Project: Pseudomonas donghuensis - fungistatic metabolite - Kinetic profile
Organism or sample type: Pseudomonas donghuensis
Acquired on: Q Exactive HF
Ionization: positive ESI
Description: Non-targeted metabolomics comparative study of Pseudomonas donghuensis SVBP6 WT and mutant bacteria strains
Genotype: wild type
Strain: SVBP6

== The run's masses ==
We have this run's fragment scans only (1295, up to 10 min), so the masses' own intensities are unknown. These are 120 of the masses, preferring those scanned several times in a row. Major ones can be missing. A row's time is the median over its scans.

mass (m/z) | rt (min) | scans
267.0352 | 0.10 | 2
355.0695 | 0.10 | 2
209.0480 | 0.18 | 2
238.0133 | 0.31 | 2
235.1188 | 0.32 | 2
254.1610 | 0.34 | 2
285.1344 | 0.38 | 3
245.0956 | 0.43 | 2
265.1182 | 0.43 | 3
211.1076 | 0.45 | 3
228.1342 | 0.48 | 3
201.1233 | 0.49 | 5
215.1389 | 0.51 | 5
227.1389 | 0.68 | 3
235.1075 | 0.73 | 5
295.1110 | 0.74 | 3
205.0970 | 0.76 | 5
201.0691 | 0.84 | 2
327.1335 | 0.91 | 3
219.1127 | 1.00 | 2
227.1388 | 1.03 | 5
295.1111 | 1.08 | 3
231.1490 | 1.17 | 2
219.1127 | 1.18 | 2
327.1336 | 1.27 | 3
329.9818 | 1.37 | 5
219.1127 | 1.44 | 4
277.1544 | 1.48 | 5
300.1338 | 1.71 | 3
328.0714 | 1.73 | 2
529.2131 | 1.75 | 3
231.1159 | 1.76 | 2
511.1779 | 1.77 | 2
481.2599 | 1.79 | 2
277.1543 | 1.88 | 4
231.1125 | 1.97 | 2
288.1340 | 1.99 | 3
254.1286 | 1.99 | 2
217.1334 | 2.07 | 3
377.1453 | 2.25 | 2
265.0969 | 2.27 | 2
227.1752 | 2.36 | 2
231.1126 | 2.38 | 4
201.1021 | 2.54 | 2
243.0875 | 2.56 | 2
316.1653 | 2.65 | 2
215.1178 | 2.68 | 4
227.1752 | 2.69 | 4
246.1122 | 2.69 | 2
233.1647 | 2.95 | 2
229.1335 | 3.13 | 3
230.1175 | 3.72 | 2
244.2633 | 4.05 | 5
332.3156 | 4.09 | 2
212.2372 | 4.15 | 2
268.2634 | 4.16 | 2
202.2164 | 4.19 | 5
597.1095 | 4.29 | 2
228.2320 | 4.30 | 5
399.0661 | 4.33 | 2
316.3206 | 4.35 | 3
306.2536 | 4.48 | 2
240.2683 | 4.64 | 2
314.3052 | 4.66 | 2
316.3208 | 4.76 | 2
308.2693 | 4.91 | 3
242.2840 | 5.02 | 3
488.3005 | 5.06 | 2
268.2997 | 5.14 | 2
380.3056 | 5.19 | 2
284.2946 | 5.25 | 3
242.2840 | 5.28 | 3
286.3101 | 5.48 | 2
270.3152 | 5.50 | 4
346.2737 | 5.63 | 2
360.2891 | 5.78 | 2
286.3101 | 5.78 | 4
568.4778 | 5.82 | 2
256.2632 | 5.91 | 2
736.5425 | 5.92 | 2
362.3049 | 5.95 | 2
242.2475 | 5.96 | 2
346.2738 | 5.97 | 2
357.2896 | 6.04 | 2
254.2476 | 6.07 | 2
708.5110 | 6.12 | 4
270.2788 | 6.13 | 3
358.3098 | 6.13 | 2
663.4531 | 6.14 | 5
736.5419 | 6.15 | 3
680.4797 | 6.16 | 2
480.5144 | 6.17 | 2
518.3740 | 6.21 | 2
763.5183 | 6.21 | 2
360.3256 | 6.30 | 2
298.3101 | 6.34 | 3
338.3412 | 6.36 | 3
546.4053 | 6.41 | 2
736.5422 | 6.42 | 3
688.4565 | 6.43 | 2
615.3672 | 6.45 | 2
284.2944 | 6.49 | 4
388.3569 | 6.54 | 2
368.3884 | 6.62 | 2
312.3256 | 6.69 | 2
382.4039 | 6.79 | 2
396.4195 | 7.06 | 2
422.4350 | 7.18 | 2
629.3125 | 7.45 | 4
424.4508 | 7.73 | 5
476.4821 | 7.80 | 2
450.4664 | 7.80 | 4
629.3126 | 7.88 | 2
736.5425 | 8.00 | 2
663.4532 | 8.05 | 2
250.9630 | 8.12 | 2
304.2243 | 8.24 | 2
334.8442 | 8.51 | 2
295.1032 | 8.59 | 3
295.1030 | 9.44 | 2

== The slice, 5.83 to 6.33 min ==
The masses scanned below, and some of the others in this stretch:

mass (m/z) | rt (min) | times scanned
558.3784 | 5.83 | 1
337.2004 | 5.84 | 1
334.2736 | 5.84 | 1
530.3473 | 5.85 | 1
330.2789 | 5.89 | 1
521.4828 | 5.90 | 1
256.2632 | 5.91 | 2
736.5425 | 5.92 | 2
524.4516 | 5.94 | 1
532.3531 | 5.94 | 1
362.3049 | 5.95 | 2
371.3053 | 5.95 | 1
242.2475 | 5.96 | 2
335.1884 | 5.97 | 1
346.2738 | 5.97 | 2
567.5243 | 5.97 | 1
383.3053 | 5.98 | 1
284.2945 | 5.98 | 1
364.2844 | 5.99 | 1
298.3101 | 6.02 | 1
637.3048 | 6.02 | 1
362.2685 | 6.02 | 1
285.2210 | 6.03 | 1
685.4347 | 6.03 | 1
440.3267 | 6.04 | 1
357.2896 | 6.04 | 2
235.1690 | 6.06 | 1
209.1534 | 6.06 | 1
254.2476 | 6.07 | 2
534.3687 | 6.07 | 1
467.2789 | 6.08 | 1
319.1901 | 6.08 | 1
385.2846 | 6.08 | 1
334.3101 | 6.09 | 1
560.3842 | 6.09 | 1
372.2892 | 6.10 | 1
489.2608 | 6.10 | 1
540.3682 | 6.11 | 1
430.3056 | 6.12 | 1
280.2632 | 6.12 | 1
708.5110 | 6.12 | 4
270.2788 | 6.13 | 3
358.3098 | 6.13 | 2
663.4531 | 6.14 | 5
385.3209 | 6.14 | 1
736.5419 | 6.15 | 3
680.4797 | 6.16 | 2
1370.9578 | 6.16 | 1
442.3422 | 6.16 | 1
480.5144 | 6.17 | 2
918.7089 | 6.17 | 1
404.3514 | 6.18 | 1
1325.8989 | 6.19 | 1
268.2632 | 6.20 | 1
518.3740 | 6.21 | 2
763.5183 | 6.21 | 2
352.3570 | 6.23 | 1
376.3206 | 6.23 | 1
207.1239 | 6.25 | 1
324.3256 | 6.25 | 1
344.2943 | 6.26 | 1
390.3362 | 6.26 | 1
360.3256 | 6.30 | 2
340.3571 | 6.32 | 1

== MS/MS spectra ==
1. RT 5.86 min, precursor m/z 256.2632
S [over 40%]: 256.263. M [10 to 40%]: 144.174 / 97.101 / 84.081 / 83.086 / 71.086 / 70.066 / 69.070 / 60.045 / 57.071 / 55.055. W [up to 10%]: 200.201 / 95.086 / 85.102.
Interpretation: Neutral losses: C4H8 to 200.201. Fragment formulas: 71.086 C5H11+, 69.070 C5H9+, 60.045 C2H6NO+, 57.071 C4H9+. Ion C16H34NO+, likely [M+H]+ of C16H33NO; structure open.

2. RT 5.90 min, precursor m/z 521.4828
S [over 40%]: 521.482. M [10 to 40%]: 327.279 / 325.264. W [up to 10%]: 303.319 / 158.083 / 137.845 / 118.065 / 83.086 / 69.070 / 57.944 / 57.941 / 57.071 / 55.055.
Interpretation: Fragments with one fitting formula: 118.065 C8H8N+, 83.086 C6H11+, 69.070 C5H9+. Formula: undetermined. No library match.

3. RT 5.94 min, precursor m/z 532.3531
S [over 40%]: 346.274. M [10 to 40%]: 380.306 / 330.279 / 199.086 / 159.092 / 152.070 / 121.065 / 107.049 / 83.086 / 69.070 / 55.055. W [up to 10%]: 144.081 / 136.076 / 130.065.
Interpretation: Fragments with one fitting formula: 159.092 C10H11N2+, 130.065 C9H8N+, 121.065 C8H9O+, 107.049 C7H7O+, 83.086 C6H11+. Possible markers: 159.092 (tryptophan immonium). Ranked ion formulas (unconfirmed): C33H46N3O3+, score 0.41. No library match.

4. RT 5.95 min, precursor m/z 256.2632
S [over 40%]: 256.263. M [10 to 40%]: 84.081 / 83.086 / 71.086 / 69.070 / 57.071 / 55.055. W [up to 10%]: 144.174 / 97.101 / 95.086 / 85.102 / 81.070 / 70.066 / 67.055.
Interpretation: Peaks explained: 84.081 C5H10N+, 83.086 C6H11+, 71.086 C5H11+, 69.070 C5H9+, 57.071 C4H9+, 55.055 C4H7+. Ion C16H34NO+, likely [M+H]+ of C16H33NO; structure open.

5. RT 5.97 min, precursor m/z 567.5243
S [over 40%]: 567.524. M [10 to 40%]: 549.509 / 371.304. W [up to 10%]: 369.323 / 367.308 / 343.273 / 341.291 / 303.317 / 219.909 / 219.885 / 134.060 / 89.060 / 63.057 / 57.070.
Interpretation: Fragments with one fitting formula: 89.060 C4H9O2+, 57.070 C4H9+. Possible markers: 89.060 (polyethylene glycol unit). Formula: undetermined. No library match.

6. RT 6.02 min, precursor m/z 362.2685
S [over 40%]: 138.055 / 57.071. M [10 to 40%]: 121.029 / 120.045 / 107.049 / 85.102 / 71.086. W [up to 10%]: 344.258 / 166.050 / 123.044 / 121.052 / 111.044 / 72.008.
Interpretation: Assigned ions: 138.055 C7H8NO2+, 57.071 C4H9+. Ion C22H36NO3+, likely [M+H]+ of C22H35NO3; structure open.

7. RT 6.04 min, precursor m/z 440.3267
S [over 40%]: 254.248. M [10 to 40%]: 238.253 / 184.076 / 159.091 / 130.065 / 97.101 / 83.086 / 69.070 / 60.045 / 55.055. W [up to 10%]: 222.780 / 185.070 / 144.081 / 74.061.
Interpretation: Fragments with one fitting formula: 159.091 C10H11N2+, 144.081 C10H10N+, 130.065 C9H8N+, 97.101 C7H13+, 83.086 C6H11+. Possible markers: 159.091 (tryptophan immonium). Ranked ion formulas (unconfirmed): C27H42N3O2+, score 0.47. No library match.

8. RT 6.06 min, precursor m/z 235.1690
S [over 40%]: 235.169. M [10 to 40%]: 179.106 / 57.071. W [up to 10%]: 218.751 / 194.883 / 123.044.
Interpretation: Neutral losses: C4H8 to 179.106. Likely 3,5-Ditert-butyl-4-hydroxybenzaldehyde, CC(C)(C)c1cc(C=O)cc(C(C)(C)C)c1O (C15H22O2, [M+H]+).
Candidates for C15H22O2 [M+H]+, with the chance of each: 3,5-Ditert-butyl-4-hydroxybenzaldehyde, CC(C)(C)c1cc(C=O)cc(C(C)(C)C)c1O: 88%; 3,5-Di-tert-butylsalicylaldehyde, CC(C)(C)c1cc(C=O)c(O)c(C(C)(C)C)c1: 6%; other: 6%

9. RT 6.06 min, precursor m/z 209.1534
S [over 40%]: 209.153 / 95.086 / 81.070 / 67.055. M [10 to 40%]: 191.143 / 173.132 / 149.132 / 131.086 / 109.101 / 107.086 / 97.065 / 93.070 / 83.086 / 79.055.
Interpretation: Fragments: 107.086 C8H11+, 95.086 C7H11+, 81.070 C6H9+, 67.055 C5H7+. The ion is C13H21O2+.

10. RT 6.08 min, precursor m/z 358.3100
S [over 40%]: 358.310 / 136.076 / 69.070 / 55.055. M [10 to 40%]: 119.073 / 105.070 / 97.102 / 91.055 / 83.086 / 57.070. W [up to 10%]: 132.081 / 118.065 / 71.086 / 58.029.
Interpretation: Assigned product ions: 136.076 C8H10NO+, 69.070 C5H9+. Tentative composition C24H40NO+.

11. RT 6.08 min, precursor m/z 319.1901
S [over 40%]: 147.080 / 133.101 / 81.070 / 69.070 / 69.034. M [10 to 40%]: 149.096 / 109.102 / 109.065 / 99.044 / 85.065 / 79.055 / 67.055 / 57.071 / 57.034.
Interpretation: Peaks explained: 147.080 C10H11O+, 133.101 C10H13+, 69.070 C5H9+, 69.034 C4H5O+. Ion C19H27O4+, likely [M+H]+ of C19H26O4; structure open.

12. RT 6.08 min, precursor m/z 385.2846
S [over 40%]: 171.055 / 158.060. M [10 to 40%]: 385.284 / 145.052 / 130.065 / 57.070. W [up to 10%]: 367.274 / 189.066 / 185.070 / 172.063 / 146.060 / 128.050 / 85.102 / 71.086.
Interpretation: Fragment formulas: 171.055 C10H7N2O+, 158.060 C10H8NO+, 130.065 C9H8N+, 57.070 C4H9+. Ion C24H37N2O2+, likely [M+H]+ of C24H36N2O2; structure open.

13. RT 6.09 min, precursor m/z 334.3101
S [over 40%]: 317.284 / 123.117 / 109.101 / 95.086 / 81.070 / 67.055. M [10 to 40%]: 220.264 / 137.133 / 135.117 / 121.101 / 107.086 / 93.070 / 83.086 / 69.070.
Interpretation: Fragments: 95.086 C7H11+, 81.070 C6H9+. The ion is C22H40NO+.

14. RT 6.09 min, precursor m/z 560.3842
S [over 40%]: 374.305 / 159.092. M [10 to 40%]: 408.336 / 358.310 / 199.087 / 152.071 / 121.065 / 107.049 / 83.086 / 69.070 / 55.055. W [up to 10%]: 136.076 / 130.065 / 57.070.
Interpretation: Fragments with one fitting formula: 159.092 C10H11N2+, 152.071 C8H10NO2+, 121.065 C8H9O+, 107.049 C7H7O+, 83.086 C6H11+. Possible markers: 159.092 (tryptophan immonium). Ranked ion formulas (unconfirmed): C35H50N3O3+, score 0.39. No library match.

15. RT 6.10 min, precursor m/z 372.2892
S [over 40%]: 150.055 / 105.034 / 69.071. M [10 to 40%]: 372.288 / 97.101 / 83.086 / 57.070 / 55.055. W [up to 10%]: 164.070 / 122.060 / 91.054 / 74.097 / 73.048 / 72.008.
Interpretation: Peaks explained: 150.055 C8H8NO2+, 105.034 C7H5O+, 69.071 C5H9+. Tentative composition C24H38NO2+.

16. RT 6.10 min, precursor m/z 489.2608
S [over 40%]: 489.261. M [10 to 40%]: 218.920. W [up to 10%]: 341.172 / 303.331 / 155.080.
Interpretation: The ion is C29H38NaO5+. This ion alone may not settle the call.

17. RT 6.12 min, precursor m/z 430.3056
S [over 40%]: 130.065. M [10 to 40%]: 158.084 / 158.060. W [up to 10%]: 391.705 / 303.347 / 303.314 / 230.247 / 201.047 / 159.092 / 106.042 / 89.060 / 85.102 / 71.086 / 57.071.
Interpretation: Fragments with one fitting formula: 159.092 C10H11N2+, 130.065 C9H8N+, 89.060 C4H9O2+, 85.102 C6H13+. Possible markers: 130.065 (indole methylene). Ranked ion formulas (unconfirmed): C25H40N3O3+, score 0.39. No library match.

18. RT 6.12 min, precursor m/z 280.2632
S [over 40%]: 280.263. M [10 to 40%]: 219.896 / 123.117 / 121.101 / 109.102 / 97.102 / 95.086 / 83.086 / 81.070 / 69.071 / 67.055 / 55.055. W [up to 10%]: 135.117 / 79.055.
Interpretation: Fragments: 109.102 C8H13+, 97.102 C7H13+, 95.086 C7H11+, 83.086 C6H11+, 81.070 C6H9+, 69.071 C5H9+. Tentatively the lipid FA 18:2 amide (C18H33NO, [M+H]+).

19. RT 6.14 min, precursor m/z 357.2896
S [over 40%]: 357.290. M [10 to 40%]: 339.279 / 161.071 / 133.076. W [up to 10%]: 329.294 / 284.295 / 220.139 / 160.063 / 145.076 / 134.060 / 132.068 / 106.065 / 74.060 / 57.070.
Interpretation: Neutral losses: H2O to 339.279. Peaks explained: 339.279 C23H35N2+, 161.071 C9H9N2O+, 134.060 C8H8NO+, 133.076 C8H9N2+. Tentative composition C23H37N2O+.

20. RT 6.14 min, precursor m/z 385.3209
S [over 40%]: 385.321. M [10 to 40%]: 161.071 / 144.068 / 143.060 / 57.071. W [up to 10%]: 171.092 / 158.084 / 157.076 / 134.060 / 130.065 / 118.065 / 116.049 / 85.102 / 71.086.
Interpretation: Ion C25H41N2O+, likely [M+H]+ of C25H40N2O; structure open.

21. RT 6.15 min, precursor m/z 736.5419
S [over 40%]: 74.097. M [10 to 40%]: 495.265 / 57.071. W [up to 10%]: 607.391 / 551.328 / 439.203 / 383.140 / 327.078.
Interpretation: Fragments with one fitting formula: 74.097 C4H12N+. Ranked ion formulas (unconfirmed): C46H75NO4P+, score 0.11. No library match.

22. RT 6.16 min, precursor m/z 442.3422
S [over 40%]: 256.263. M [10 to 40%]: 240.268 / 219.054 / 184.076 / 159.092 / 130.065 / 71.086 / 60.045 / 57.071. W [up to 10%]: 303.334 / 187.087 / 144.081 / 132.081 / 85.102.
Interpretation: Fragments with one fitting formula: 159.092 C10H11N2+, 144.081 C10H10N+, 132.081 C9H10N+, 130.065 C9H8N+, 71.086 C5H11+. Possible markers: 159.092 (tryptophan immonium). Ranked ion formulas (unconfirmed): C27H44N3O2+, score 0.36. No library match.

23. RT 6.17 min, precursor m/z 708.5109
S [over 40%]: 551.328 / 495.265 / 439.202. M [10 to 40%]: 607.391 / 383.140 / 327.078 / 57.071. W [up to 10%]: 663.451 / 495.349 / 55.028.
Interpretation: Ranked ion formulas (unconfirmed): C44H71NO4P+, score 0.28. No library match.

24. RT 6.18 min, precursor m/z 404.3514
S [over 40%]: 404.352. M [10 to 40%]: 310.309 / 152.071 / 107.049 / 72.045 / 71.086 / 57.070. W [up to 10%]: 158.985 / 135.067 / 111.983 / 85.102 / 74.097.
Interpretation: Ranked ion formulas (unconfirmed): C26H46NO2+, score 0.74. If right, neutral C26H45NO2, [M+H]+. If C26H46NO2+: peaks explained: 152.071 C8H10NO2+, 107.049 C7H7O+, 57.070 C4H9+. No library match.

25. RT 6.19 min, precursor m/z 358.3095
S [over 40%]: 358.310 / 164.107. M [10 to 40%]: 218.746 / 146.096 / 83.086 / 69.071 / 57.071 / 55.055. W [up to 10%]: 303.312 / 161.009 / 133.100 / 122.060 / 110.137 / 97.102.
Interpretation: Tentative composition C24H40NO+. This ion alone may not settle the call.

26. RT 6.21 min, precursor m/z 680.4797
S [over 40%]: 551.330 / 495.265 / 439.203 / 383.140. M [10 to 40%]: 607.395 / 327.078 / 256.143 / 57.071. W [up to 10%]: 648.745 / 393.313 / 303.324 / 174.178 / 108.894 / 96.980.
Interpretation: Fragments: 551.330 C34H48O4P+, 439.203 C26H32O4P+, 393.313 C21H46O4P+, 383.140 C22H24O4P+, 327.078 C18H16O4P+, 57.071 C4H9+. The ion is C42H67NO4P+. Likely class: Organic phosphoric acids and derivatives.

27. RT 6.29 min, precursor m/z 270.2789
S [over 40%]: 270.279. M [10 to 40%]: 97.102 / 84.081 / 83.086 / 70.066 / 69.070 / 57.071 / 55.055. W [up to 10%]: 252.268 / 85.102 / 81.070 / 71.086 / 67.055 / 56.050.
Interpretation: Fragment formulas: 84.081 C5H10N+, 83.086 C6H11+, 70.066 C4H8N+, 69.070 C5H9+, 57.071 C4H9+, 55.055 C4H7+. The ion is C17H36NO+.

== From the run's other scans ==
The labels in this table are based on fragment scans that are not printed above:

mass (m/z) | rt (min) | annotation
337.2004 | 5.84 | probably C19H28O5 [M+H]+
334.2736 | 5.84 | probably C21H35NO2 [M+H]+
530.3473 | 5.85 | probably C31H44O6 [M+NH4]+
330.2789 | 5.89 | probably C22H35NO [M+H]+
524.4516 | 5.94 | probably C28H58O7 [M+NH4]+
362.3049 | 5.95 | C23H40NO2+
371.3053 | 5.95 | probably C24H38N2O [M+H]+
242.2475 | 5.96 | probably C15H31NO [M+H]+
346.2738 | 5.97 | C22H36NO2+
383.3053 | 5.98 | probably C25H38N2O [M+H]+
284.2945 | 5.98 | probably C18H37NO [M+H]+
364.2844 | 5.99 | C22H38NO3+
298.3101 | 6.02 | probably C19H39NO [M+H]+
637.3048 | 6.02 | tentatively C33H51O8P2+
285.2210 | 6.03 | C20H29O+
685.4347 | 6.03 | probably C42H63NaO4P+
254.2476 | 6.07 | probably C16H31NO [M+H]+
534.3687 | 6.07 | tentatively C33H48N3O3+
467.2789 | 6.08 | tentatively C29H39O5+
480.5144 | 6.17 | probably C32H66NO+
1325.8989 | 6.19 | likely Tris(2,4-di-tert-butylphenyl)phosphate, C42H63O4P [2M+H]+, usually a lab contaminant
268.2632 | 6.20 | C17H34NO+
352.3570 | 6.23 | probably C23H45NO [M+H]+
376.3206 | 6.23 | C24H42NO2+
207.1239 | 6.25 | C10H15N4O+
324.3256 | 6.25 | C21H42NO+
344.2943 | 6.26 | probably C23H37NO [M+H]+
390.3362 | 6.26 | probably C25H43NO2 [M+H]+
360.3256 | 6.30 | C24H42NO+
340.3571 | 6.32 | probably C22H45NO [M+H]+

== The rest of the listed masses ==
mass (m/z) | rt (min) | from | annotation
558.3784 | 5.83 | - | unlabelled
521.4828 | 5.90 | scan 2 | unlabelled
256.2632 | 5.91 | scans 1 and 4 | probably C16H33NO [M+H]+
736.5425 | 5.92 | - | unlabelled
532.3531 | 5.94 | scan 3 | unlabelled
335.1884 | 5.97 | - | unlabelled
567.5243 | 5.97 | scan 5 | unlabelled
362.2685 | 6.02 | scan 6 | probably C22H35NO3 [M+H]+
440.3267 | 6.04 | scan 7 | unlabelled
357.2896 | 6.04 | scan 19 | tentatively C23H37N2O+
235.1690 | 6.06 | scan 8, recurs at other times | likely 3,5-Ditert-butyl-4-hydroxybenzaldehyde, C15H22O2 [M+H]+, usually a lab contaminant (perhaps background, or a peak's tail)
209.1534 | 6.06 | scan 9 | C13H21O2+
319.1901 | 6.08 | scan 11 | probably C19H26O4 [M+H]+
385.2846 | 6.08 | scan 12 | probably C24H36N2O2 [M+H]+
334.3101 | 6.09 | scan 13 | C22H40NO+
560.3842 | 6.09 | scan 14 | unlabelled
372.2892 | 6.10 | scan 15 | tentatively C24H38NO2+
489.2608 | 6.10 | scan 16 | probably C29H38NaO5+
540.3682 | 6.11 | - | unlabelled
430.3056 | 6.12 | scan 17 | unlabelled
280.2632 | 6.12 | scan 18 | tentatively FA 18:2 amide, C18H33NO [M+H]+
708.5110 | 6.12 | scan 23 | unlabelled
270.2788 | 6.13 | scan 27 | C17H36NO+
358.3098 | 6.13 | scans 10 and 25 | tentatively C24H40NO+
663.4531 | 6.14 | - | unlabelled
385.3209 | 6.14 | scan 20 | probably C25H40N2O [M+H]+
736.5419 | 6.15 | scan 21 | unlabelled
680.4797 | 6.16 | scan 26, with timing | probably [M+NH4]+ of the molecule that gives 1325.8989 (likely Tris(2,4-di-tert-butylphenyl)phosphate), usually a lab contaminant
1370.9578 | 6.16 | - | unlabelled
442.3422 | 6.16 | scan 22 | unlabelled
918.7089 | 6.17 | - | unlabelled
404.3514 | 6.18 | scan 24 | unlabelled
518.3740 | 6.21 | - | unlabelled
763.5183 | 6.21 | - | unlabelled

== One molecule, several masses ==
- At 6.19 min, 2 masses probably come from one molecule, likely Tris(2,4-di-tert-butylphenyl)phosphate (C42H63O4P), usually a lab contaminant: 1325.8989 [2M+H]+ and 680.4797 [M+NH4]+.